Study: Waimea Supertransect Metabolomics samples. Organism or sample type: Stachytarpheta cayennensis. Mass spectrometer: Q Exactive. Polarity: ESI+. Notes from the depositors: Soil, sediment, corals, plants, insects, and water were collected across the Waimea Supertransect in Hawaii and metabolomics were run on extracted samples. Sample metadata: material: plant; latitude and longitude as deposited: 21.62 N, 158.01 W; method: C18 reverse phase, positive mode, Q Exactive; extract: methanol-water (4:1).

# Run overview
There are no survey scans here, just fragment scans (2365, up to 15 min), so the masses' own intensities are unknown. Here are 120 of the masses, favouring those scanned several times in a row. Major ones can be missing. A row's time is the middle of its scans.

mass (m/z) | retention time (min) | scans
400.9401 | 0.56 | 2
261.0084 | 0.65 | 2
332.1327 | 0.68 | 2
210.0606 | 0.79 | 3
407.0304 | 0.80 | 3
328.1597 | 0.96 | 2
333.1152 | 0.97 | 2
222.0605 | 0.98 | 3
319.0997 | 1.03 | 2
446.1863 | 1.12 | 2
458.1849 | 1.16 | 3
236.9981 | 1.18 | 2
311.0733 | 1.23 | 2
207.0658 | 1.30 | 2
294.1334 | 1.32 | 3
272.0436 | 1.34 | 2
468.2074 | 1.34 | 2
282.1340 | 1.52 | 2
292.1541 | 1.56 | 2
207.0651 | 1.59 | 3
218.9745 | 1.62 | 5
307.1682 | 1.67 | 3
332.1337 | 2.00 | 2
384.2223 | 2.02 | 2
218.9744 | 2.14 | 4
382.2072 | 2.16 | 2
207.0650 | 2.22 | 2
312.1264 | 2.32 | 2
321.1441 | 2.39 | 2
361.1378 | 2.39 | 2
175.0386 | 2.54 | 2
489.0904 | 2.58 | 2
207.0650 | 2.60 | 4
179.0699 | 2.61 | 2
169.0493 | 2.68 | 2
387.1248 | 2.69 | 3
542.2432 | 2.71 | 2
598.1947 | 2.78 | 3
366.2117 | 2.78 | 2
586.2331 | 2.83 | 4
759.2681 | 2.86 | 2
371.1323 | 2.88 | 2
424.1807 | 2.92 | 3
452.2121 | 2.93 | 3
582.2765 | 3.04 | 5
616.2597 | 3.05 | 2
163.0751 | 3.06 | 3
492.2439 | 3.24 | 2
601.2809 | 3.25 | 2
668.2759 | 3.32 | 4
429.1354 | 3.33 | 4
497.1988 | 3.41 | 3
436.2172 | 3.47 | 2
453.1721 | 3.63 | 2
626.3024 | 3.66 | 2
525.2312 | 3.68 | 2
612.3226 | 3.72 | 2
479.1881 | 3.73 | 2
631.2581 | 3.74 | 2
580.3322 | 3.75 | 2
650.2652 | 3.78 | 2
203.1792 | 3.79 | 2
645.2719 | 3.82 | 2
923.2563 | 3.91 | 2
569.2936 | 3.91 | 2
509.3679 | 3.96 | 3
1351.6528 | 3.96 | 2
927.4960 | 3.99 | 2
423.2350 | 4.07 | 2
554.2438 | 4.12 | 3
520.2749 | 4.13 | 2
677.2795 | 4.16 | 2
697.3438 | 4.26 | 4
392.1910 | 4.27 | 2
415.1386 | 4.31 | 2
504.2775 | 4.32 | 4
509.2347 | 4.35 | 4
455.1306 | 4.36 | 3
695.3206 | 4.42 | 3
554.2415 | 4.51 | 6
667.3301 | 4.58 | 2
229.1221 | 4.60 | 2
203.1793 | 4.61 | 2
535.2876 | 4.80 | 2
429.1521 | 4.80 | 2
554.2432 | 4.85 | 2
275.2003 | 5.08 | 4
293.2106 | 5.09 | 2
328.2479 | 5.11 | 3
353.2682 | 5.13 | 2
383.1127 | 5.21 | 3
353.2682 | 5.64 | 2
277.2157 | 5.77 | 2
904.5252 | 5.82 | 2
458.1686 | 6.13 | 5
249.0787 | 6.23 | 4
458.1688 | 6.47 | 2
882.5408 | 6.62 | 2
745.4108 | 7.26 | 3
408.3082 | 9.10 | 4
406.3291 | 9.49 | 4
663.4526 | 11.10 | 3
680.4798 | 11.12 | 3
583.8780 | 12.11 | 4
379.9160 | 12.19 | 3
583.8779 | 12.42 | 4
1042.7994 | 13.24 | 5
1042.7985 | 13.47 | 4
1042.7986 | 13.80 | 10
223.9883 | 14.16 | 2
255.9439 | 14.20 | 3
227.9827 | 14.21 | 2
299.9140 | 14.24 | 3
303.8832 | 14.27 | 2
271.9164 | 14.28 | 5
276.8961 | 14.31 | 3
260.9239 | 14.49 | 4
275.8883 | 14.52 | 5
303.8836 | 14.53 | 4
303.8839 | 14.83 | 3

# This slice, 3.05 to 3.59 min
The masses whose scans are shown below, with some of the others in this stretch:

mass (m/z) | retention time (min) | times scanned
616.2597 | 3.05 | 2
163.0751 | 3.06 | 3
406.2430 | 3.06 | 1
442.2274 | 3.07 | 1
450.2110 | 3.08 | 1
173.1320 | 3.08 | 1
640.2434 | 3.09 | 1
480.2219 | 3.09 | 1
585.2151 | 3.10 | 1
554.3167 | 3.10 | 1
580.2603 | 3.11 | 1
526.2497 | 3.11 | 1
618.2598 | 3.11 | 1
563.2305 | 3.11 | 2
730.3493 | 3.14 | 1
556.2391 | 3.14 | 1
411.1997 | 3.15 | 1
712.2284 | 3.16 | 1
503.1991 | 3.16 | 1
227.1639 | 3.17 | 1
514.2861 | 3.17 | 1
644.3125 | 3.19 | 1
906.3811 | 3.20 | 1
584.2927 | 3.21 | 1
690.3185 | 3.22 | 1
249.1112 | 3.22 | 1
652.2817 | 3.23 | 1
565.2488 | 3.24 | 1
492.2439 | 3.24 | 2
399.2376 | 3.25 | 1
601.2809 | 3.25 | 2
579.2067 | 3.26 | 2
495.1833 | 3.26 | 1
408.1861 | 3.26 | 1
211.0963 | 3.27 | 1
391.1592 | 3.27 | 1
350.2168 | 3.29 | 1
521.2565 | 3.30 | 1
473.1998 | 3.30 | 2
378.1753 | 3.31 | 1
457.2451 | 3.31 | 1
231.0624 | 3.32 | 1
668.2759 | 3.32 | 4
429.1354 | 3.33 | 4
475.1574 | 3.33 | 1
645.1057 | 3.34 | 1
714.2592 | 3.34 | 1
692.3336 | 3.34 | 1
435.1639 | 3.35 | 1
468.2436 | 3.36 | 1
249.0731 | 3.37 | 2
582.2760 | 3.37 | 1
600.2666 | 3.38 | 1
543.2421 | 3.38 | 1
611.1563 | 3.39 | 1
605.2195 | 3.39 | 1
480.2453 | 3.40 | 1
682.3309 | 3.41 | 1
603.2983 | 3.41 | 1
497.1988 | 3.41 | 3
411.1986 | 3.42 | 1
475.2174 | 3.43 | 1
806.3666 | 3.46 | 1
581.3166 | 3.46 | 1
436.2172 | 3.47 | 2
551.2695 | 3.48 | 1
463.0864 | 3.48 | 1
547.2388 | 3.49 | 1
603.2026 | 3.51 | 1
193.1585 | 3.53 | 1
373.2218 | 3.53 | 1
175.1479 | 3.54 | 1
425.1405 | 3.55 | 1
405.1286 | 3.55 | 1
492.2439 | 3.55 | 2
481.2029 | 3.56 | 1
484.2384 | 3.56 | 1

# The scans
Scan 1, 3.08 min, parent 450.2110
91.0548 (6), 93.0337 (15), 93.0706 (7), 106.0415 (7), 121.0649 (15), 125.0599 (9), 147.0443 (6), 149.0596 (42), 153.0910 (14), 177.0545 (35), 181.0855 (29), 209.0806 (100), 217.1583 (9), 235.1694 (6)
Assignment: C23H32NO8+; most likely C23H28O8 as [M+NH4]+. No structure assigned.
Fragment ions: 91.0548 C7H7+; 93.0337 C6H5O+; 93.0706 C7H9+; 121.0649 C8H9O+; 125.0599 C7H9O2+; 147.0443 C9H7O2+; 149.0596 C9H9O2+; 153.0910 C9H13O2+; 177.0545 C10H9O3+; 181.0855 C10H13O3+; 209.0806 C11H13O4+; 217.1583 C15H21O+; 235.1694 C15H23O2+

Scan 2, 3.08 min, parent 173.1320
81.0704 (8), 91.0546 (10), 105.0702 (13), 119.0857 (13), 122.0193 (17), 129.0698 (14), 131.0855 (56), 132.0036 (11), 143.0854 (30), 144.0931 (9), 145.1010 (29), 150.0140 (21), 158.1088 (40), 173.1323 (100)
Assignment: Ion formula C13H17+; adduct and structure open.
Fragment ions: 81.0704 C6H9+; 91.0546 C7H7+; 105.0702 C8H9+; 119.0857 C9H11+; 129.0698 C10H9+; 131.0855 C10H11+; 143.0854 C11H11+; 144.0931 C11H12+•; 145.1010 C11H13+; 158.1088 C12H14+•; 173.1323 precursor
Structure candidates, most likely first: 1,1,6-Trimethyl-1,2-dihydronaphthalene, Cc1ccc2c(c1)C=CCC2(C)C as [M+H]+: 19%; 4,6,7-trimethyl-1,2,3,4-tetrahydronaphthalen-1-ol, Cc1cc2c(cc1C)C(O)CCC2C as [M+H-H2O]+: 9%; 2,2,4,7-tetramethyl-1,3-dihydroinden-1-ol, Cc1ccc(C)c2c1CC(C)(C)C2O as [M+H-H2O]+: 5%; not listed: 67%

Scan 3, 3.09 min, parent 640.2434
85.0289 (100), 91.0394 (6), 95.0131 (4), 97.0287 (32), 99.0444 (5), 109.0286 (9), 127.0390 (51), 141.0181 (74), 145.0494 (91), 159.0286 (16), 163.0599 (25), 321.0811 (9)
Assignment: C26H42NO17+; most likely C26H38O17 as [M+NH4]+. No structure assigned.
Fragment ions: 85.0289 C4H5O2+; 91.0394 C3H7O3+; 95.0131 C5H3O2+; 97.0287 C5H5O2+; 99.0444 C5H7O2+; 109.0286 C6H5O2+; 127.0390 C6H7O3+; 141.0181 C6H5O4+; 145.0494 C6H9O4+; 159.0286 C6H7O5+; 163.0599 C6H11O5+; 321.0811 C12H17O10+

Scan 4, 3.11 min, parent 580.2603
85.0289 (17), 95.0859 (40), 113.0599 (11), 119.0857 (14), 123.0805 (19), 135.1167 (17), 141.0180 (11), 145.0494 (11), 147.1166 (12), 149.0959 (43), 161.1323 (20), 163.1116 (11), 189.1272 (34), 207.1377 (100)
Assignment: Tentative formulas, best first: C25H42NO14+ 0.56; C26H46NO9S2+ 0.25. If right, neutral C25H38O14, [M+NH4]+. If C25H42NO14+: peaks explained: 207.1377 C13H19O2+, 189.1272 C13H17O+, 163.1116 C11H15O+, 161.1323 C12H17+, 149.0959 C10H13O+, 147.1166 C11H15+, 145.0494 C6H9O4+, 141.0180 C6H5O4+, 135.1167 C10H15+, 123.0805 C8H11O+, 119.0857 C9H11+, 113.0599 C6H9O2+, 95.0859 C7H11+, 85.0289 C4H5O2+. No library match.

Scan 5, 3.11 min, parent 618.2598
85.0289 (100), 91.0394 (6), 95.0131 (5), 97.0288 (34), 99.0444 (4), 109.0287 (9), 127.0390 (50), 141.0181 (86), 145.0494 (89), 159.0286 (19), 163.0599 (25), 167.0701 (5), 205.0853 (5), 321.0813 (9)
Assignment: C24H44NO17+; most likely C24H40O17 as [M+NH4]+. No structure assigned.
Fragment ions: 85.0289 C4H5O2+; 91.0394 C3H7O3+; 95.0131 C5H3O2+; 97.0288 C5H5O2+; 99.0444 C5H7O2+; 109.0287 C6H5O2+; 127.0390 C6H7O3+; 141.0181 C6H5O4+; 145.0494 C6H9O4+; 159.0286 C6H7O5+; 163.0599 C6H11O5+; 167.0701 C9H11O3+; 205.0853 C12H13O3+; 321.0813 C12H17O10+

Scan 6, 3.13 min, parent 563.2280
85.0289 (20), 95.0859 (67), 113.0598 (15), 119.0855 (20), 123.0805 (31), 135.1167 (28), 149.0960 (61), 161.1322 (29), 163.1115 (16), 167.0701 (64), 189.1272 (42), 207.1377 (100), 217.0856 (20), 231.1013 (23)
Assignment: Fragments with one fitting formula: 163.1115 C11H15O+, 161.1322 C12H17+, 149.0960 C10H13O+, 135.1167 C10H15+, 123.0805 C8H11O+, 119.0855 C9H11+, 113.0598 C6H9O2+, 95.0859 C7H11+, 85.0289 C4H5O2+. Tentative formulas, best first: C32H35O9+ 0.23; C20H39N2O16+ 0.18. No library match.

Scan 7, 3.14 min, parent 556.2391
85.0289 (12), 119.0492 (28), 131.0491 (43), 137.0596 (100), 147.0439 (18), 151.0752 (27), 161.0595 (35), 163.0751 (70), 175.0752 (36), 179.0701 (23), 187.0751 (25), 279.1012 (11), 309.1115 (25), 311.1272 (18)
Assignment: Tentatively COc1cc(C(OC2OC(CO)C(O)C(O)C2O)C(CO)Oc2ccc(C=CCO)cc2OC)ccc1O or a related isomer (C26H34O12, [M+NH4]+).
Fragment ions: 85.0289 C4H5O2+; 119.0492 C8H7O+; 131.0491 C9H7O+; 137.0596 C8H9O2+; 147.0439 C9H7O2+; 151.0752 C9H11O2+; 161.0595 C10H9O2+; 163.0751 C10H11O2+; 175.0752 C11H11O2+; 179.0701 C10H11O3+; 187.0751 C12H11O2+; 279.1012 C18H15O3+

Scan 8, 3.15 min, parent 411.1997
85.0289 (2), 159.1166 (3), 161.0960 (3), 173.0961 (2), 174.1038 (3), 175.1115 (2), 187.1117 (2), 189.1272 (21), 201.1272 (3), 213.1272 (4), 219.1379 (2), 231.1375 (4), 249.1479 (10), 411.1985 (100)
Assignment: Losses from the precursor: C6H10O5 to 249.1479, C6H12O6 to 231.1375. Fragments with one fitting formula: 159.1166 C12H15+, 85.0289 C4H5O2+. No confident formula. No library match.

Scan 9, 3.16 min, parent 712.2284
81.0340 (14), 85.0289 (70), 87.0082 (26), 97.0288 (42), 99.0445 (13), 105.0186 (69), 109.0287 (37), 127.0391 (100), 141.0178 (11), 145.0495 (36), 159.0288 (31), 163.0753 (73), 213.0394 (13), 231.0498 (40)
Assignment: C28H42NO20+; most likely C28H38O20 as [M+NH4]+. No structure assigned.
Fragment ions: 81.0340 C5H5O+; 85.0289 C4H5O2+; 87.0082 C3H3O3+; 97.0288 C5H5O2+; 99.0445 C5H7O2+; 105.0186 C3H5O4+; 109.0287 C6H5O2+; 127.0391 C6H7O3+; 141.0178 C6H5O4+; 145.0495 C6H9O4+; 159.0288 C6H7O5+; 163.0753 C10H11O2+; 213.0394 C9H9O6+; 231.0498 C9H11O7+

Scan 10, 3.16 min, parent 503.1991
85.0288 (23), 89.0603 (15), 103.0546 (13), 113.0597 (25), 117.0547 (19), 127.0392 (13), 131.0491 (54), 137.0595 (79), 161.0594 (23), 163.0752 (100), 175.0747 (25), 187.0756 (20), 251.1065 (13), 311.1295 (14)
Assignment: Fragments with one fitting formula: 127.0392 C6H7O3+, 117.0547 C5H9O3+, 113.0597 C6H9O2+, 103.0546 C8H7+, 89.0603 C4H9O2+, 85.0288 C4H5O2+. No confident formula. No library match.

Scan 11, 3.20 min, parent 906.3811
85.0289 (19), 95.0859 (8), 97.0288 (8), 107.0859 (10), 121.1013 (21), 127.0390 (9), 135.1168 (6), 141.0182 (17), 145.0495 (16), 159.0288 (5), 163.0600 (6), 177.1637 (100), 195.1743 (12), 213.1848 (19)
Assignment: Fragments with one fitting formula: 163.0600 C6H11O5+, 159.0288 C6H7O5+, 145.0495 C6H9O4+, 141.0182 C6H5O4+, 135.1168 C10H15+, 127.0390 C6H7O3+, 121.1013 C9H13+, 107.0859 C8H11+, 97.0288 C5H5O2+, 95.0859 C7H11+, 85.0289 C4H5O2+. No confident formula. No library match.

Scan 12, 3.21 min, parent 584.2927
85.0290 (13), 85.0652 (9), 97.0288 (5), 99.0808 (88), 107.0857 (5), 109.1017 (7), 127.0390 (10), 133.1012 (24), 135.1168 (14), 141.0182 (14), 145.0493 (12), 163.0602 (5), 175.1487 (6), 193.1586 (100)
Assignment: Fragments with one fitting formula: 141.0182 C6H5O4+, 135.1168 C10H15+, 133.1012 C10H13+, 127.0390 C6H7O3+, 109.1017 C8H13+, 107.0857 C8H11+, 99.0808 C6H11O+, 85.0652 C5H9O+, 85.0290 C4H5O2+. No confident formula. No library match. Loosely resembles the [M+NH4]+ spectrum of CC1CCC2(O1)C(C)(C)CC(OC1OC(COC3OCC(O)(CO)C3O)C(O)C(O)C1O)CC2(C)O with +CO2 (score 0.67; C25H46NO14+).

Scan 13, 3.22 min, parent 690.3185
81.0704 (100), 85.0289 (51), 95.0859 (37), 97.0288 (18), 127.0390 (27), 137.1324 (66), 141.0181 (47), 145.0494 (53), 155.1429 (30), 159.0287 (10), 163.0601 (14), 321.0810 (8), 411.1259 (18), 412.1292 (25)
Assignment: Tentative composition C28H52NO18+.
Fragment ions: 81.0704 C6H9+; 85.0289 C4H5O2+; 95.0859 C7H11+; 97.0288 C5H5O2+; 127.0390 C6H7O3+; 137.1324 C10H17+; 141.0181 C6H5O4+; 145.0494 C6H9O4+; 155.1429 C10H19O+; 159.0287 C6H7O5+; 163.0601 C6H11O5+; 321.0810 C12H17O10+; 412.1292 C11H26NO15+

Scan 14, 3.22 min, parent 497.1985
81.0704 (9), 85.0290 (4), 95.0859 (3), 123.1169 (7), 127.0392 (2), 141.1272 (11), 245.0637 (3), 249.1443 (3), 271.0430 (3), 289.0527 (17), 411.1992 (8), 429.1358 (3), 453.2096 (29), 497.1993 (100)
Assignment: C22H34NaO11+; most likely C22H34O11 as [M+Na]+. No structure assigned.
Fragment ions: 81.0704 C6H9+; 85.0290 C4H5O2+; 95.0859 C7H11+; 123.1169 C9H15+; 127.0392 C6H7O3+; 141.1272 C9H17O+; 245.0637 C8H14NaO7+; 271.0430 C9H12NaO8+; 289.0527 C9H14NaO9+; 411.1992 C19H32NaO8+; 429.1358 C17H26NaO11+; 453.2096 C21H34NaO9+; 497.1993 precursor

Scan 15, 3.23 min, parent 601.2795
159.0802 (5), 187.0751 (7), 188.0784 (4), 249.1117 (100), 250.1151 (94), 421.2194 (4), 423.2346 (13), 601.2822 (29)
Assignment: Tentative composition C27H46NaO13+.
Fragment ions: 159.0802 C11H11O+; 187.0751 C12H11O2+; 249.1117 C14H17O4+; 423.2346 C21H36NaO7+; 601.2822 precursor

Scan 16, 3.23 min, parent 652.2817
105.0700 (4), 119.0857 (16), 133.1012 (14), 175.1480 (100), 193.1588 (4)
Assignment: C28H46NO16+; most likely C28H42O16 as [M+NH4]+. No structure assigned.
Fragment ions: 119.0857 C9H11+; 133.1012 C10H13+; 175.1480 C13H19+

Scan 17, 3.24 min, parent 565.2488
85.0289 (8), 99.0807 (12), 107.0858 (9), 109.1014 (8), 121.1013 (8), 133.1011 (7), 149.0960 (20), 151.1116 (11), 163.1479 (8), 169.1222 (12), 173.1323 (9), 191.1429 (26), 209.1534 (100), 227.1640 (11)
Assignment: Ion formula C25H41O14+; adduct and structure open.
Fragment ions: 85.0289 C4H5O2+; 99.0807 C6H11O+; 107.0858 C8H11+; 109.1014 C8H13+; 121.1013 C9H13+; 133.1011 C10H13+; 149.0960 C10H13O+; 151.1116 C10H15O+; 163.1479 C12H19+; 169.1222 C10H17O2+; 173.1323 C13H17+; 191.1429 C13H19O+; 209.1534 C13H21O2+; 227.1640 C13H23O3+

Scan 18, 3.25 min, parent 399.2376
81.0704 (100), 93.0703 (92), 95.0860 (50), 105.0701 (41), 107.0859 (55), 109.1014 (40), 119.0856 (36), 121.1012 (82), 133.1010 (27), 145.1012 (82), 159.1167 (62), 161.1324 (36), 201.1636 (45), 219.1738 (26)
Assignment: C21H35O7+; most likely C21H34O7 as [M+H]+. No structure assigned.
Fragment ions: 81.0704 C6H9+; 93.0703 C7H9+; 95.0860 C7H11+; 105.0701 C8H9+; 107.0859 C8H11+; 109.1014 C8H13+; 119.0856 C9H11+; 121.1012 C9H13+; 133.1010 C10H13+; 145.1012 C11H13+; 159.1167 C12H15+; 161.1324 C12H17+; 201.1636 C15H21+; 219.1738 C15H23O+

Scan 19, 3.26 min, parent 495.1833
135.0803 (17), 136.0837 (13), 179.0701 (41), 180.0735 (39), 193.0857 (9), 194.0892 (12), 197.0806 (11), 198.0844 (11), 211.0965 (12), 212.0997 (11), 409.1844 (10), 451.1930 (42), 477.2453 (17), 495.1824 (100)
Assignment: C22H32NaO11+; most likely C22H32O11 as [M+Na]+. No structure assigned. This scan alone may not settle the call.
Fragment ions: 135.0803 C9H11O+; 179.0701 C10H11O3+; 193.0857 C11H13O3+; 197.0806 C10H13O4+; 211.0965 C11H15O4+; 409.1844 C19H30NaO8+; 451.1930 C21H32NaO9+; 495.1824 precursor

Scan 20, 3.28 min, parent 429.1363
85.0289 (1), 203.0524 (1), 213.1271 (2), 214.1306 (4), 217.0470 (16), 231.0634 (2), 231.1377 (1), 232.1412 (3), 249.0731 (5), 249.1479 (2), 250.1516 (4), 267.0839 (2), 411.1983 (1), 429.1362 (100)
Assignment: C17H26NaO11+; most likely C17H26O11 as [M+Na]+. No structure assigned. This scan alone may not settle the call.
Fragment ions: 85.0289 C4H5O2+; 203.0524 C6H12NaO6+; 213.1271 C15H17O+; 217.0470 C10H10NaO4+; 231.0634 C11H12NaO4+; 231.1377 C15H19O2+; 249.0731 C11H14NaO5+; 249.1479 C15H21O3+; 267.0839 C11H16NaO6+; 429.1362 precursor

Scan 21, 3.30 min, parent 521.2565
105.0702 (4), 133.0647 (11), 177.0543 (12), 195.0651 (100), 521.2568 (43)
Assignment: Tentative formulas, best first: C28H41O7S+ 0.72. If right, neutral C28H40O7S, [M+H]+. If C28H41O7S+: peaks explained: 195.0651 C10H11O4+, 177.0543 C10H9O3+, 133.0647 C9H9O+. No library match.

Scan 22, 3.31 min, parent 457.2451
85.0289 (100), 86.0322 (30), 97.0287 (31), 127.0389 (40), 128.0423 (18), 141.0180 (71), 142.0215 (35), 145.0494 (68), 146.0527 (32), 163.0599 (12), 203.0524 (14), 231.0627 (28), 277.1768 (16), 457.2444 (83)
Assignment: Fragments with one fitting formula: 127.0389 C6H7O3+, 97.0287 C5H5O2+, 85.0289 C4H5O2+. No confident formula. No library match.

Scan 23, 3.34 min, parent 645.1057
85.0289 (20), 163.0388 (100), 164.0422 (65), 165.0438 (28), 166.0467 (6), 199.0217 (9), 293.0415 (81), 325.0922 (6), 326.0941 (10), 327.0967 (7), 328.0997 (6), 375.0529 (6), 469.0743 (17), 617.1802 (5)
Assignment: C27H26NaO17+; most likely C27H26O17 as [M+Na]+. No structure assigned.
Fragment ions: 85.0289 C4H5O2+; 163.0388 C9H7O3+; 199.0217 C6H8NaO6+; 293.0415 C15H10NaO5+; 325.0922 C15H17O8+; 326.0941 C22H14O3+•; 375.0529 C12H16NaO12+; 469.0743 C21H18NaO11+

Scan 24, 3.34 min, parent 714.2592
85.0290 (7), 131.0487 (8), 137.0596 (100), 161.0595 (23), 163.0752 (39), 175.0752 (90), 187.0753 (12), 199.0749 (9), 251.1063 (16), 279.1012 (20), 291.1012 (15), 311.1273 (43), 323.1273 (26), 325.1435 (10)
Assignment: C32H44NO17+; most likely C32H40O17 as [M+NH4]+. No structure assigned.
Fragment ions: 85.0290 C4H5O2+; 131.0487 C9H7O+; 137.0596 C8H9O2+; 161.0595 C10H9O2+; 163.0752 C10H11O2+; 175.0752 C11H11O2+; 187.0753 C12H11O2+; 199.0749 C13H11O2+; 251.1063 C17H15O2+; 279.1012 C18H15O3+; 291.1012 C19H15O3+; 311.1273 C19H19O4+; 323.1273 C20H19O4+; 325.1435 C20H21O4+

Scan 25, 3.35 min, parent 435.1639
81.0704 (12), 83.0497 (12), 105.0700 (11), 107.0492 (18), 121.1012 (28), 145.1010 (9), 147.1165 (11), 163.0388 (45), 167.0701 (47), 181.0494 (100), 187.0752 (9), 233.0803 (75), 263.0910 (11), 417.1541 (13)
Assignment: C22H27O9+; most likely C22H26O9 as [M+H]+. No structure assigned.
Fragment ions: 81.0704 C6H9+; 83.0497 C5H7O+; 105.0700 C8H9+; 107.0492 C7H7O+; 121.1012 C9H13+; 145.1010 C11H13+; 147.1165 C11H15+; 163.0388 C9H7O3+; 167.0701 C9H11O3+; 181.0494 C9H9O4+; 187.0752 C12H11O2+; 233.0803 C13H13O4+; 263.0910 C14H15O5+; 417.1541 C22H25O8+
Structure candidates for C22H26O9 [M+H]+, most likely first: Ciwujiatone, COc1cc(C(=O)C2COC(c3cc(OC)c(O)c(OC)c3)C2CO)cc(OC)c1O: 32%; not listed: 68%

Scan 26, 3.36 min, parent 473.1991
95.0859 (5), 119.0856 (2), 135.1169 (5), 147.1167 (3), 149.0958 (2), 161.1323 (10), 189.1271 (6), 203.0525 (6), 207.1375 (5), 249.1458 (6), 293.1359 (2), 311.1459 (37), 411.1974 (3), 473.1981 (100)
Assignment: Appears at about the same time as scan 19, and the two masses fit one molecule, C22H32O11, as [M+Na]+ there and [M+H]+ here. From this scan alone: C20H34NaO11+; most likely C20H34O11 as [M+Na]+. No structure assigned.
Fragment ions: 95.0859 C7H11+; 119.0856 C9H11+; 135.1169 C10H15+; 147.1167 C11H15+; 149.0958 C10H13O+; 161.1323 C12H17+; 189.1271 C13H17O+; 203.0525 C6H12NaO6+; 207.1375 C13H19O2+; 249.1458 C13H22NaO3+; 293.1359 C14H22NaO5+; 311.1459 C14H24NaO6+; 473.1981 precursor

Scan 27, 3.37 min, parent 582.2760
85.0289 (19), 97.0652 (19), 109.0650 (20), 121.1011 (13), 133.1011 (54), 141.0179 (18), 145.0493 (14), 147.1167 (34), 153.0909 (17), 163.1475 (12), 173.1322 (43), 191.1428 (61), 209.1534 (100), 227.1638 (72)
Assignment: C25H44NO14+; most likely C25H40O14 as [M+NH4]+. No structure assigned.
Fragment ions: 85.0289 C4H5O2+; 97.0652 C6H9O+; 109.0650 C7H9O+; 121.1011 C9H13+; 133.1011 C10H13+; 141.0179 C6H5O4+; 145.0493 C6H9O4+; 147.1167 C11H15+; 153.0909 C9H13O2+; 163.1475 C12H19+; 173.1322 C13H17+; 191.1428 C13H19O+; 209.1534 C13H21O2+; 227.1638 C13H23O3+

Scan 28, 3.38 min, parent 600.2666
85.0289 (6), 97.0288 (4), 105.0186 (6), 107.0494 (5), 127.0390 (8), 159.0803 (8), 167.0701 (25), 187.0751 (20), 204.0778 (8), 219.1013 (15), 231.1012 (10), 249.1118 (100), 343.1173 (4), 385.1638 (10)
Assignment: C28H42NO13+; most likely C28H38O13 as [M+NH4]+. No structure assigned.
Fragment ions: 85.0289 C4H5O2+; 97.0288 C5H5O2+; 105.0186 C3H5O4+; 107.0494 C7H7O+; 127.0390 C6H7O3+; 159.0803 C11H11O+; 167.0701 C9H11O3+; 187.0751 C12H11O2+; 219.1013 C13H15O3+; 231.1012 C14H15O3+; 249.1118 C14H17O4+

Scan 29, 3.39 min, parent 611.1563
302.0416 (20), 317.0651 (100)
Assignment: Tentative formulas, best first: C25H32NaO16+ 0.46. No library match.

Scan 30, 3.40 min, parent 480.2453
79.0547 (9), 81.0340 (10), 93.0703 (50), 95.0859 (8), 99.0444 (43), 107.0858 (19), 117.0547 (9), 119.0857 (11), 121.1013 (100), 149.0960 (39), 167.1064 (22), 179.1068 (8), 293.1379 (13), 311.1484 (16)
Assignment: C21H38NO11+; most likely C21H34O11 as [M+NH4]+. No structure assigned.
Fragment ions: 79.0547 C6H7+; 81.0340 C5H5O+; 93.0703 C7H9+; 95.0859 C7H11+; 99.0444 C5H7O2+; 107.0858 C8H11+; 117.0547 C5H9O3+; 119.0857 C9H11+; 121.1013 C9H13+; 149.0960 C10H13O+; 167.1064 C10H15O2+; 179.1068 C11H15O2+

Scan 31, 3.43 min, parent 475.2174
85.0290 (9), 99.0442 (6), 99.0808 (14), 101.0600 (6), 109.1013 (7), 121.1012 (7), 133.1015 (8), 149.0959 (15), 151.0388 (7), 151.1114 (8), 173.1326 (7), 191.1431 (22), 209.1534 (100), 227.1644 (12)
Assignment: This mass peaks at the same time as that of scan 14, and together they fit one molecule, C22H34O11, as [M+Na]+ there and [M+H]+ here. That would make the ion C22H35O11+.
Fragment ions: 85.0290 C4H5O2+; 99.0442 C5H7O2+; 99.0808 C6H11O+; 101.0600 C5H9O2+; 109.1013 C8H13+; 121.1012 C9H13+; 133.1015 C10H13+; 149.0959 C10H13O+; 151.0388 C8H7O3+; 151.1114 C10H15O+; 173.1326 C13H17+; 191.1431 C13H19O+; 209.1534 C13H21O2+; 227.1644 C13H23O3+

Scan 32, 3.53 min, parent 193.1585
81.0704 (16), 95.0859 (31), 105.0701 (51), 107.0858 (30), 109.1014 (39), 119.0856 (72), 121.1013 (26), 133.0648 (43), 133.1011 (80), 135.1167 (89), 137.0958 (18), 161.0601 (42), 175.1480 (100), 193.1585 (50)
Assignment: Ion formula C13H21O+; adduct and structure open.
Fragment ions: 81.0704 C6H9+; 95.0859 C7H11+; 105.0701 C8H9+; 107.0858 C8H11+; 109.1014 C8H13+; 119.0856 C9H11+; 121.1013 C9H13+; 133.1011 C10H13+; 135.1167 C10H15+; 137.0958 C9H13O+; 175.1480 C13H19+; 193.1585 precursor

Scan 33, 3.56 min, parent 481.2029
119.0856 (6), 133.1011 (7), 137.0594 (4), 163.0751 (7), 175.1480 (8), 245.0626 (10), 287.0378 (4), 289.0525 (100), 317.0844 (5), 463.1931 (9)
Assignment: C22H34NaO10+; most likely C22H34O10 as [M+Na]+. No structure assigned.
Fragment ions: 119.0856 C9H11+; 133.1011 C10H13+; 137.0594 C8H9O2+; 163.0751 C10H11O2+; 175.1480 C13H19+; 245.0626 C8H14NaO7+; 289.0525 C9H14NaO9+; 317.0844 C11H18NaO9+; 463.1931 C22H32NaO9+

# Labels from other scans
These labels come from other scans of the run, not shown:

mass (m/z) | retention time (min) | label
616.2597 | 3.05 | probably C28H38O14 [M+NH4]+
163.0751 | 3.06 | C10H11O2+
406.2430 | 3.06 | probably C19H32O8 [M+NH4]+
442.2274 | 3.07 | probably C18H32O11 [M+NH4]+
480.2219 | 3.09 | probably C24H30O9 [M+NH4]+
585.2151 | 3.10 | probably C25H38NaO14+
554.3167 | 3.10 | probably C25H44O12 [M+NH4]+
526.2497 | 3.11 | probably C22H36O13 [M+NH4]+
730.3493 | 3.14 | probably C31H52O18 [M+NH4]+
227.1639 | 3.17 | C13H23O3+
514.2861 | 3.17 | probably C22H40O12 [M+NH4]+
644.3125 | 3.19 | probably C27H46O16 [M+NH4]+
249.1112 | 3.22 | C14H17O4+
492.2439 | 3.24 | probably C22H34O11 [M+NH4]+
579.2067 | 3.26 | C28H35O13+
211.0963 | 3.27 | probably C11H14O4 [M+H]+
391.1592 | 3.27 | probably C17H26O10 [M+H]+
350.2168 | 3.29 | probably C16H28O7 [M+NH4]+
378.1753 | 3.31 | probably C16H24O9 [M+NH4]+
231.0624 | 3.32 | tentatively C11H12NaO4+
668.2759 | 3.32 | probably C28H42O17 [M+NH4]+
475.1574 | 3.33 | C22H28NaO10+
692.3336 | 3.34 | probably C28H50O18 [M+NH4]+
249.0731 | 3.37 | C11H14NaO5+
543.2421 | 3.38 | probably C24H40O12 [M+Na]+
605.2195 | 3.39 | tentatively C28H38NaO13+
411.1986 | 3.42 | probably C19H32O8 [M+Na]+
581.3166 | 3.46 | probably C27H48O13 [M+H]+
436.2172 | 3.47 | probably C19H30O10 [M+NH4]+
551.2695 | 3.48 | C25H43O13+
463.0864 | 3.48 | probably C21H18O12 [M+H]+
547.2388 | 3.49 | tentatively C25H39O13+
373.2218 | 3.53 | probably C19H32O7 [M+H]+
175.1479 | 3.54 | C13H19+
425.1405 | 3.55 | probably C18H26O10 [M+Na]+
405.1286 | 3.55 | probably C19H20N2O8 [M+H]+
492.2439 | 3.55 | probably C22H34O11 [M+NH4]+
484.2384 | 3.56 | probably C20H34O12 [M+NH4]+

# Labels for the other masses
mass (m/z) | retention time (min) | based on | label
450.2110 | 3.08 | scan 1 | probably C23H28O8 [M+NH4]+
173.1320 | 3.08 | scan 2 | C13H17+
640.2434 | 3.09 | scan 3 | probably C26H38O17 [M+NH4]+
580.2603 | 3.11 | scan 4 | no label
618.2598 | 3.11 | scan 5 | probably C24H40O17 [M+NH4]+
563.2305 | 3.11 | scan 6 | no label
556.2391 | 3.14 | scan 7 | tentatively COc1cc(C(OC2OC(CO)C(O)C(O)C2O)C(CO)Oc2ccc(C=CCO)cc2OC)ccc1O or an isomer, C26H34O12 [M+NH4]+
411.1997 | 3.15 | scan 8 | no label
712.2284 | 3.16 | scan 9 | probably C28H38O20 [M+NH4]+
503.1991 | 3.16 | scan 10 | no label
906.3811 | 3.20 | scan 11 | no label
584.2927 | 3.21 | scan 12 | no label
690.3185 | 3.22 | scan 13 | tentatively C28H52NO18+
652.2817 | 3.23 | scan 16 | probably C28H42O16 [M+NH4]+
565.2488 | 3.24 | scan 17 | C25H41O14+
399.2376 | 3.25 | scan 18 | probably C21H34O7 [M+H]+
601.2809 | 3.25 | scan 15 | tentatively C27H46NaO13+
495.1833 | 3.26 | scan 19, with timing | probably C22H32O11 [M+Na]+, though it may just be [M+2Na-H]+ of the molecule that gives 473.1998 (C20H34O11)
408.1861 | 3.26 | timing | probably [M+NH4]+ of the molecule that gives 391.1592 (C17H26O10)
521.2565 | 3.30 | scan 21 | no label
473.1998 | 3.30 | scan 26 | probably C20H34O11 [M+Na]+
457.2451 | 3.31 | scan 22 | no label
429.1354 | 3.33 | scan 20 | probably C17H26O11 [M+Na]+
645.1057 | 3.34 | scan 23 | probably C27H26O17 [M+Na]+
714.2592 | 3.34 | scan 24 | probably C32H40O17 [M+NH4]+
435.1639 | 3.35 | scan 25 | probably C22H26O9 [M+H]+
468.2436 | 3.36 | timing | probably [M+NH4]+ of the molecule that gives 473.1998 (C20H34O11)
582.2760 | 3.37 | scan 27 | probably C25H40O14 [M+NH4]+
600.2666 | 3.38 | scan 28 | probably C28H38O13 [M+NH4]+
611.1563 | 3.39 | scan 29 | no label
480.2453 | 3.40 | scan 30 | probably C21H34O11 [M+NH4]+
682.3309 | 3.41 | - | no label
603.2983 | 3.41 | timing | probably [M+Na]+ of the molecule that gives 581.3166 (C27H48O13)
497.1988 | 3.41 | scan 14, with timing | probably [M+Na]+ of the molecule that gives 475.2174 (C22H34O11)
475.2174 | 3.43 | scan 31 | probably C22H34O11 [M+H]+
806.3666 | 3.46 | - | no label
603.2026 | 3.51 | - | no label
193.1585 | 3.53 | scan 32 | C13H21O+
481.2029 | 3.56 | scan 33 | probably C22H34O10 [M+Na]+

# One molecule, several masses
- At 3.27 min, 2 masses probably come from one molecule, C17H26O10: 391.1592 [M+H]+ and 408.1861 [M+NH4]+.
- At 3.30 min, 2 masses probably come from one molecule, C20H34O11: 473.1998 [M+Na]+ and 468.2436 [M+NH4]+.
- At 3.43 min, 2 masses probably come from one molecule, C22H34O11: 475.2174 [M+H]+ and 497.1988 [M+Na]+.
- At 3.46 min, 2 masses probably come from one molecule, C27H48O13: 581.3166 [M+H]+ and 603.2983 [M+Na]+.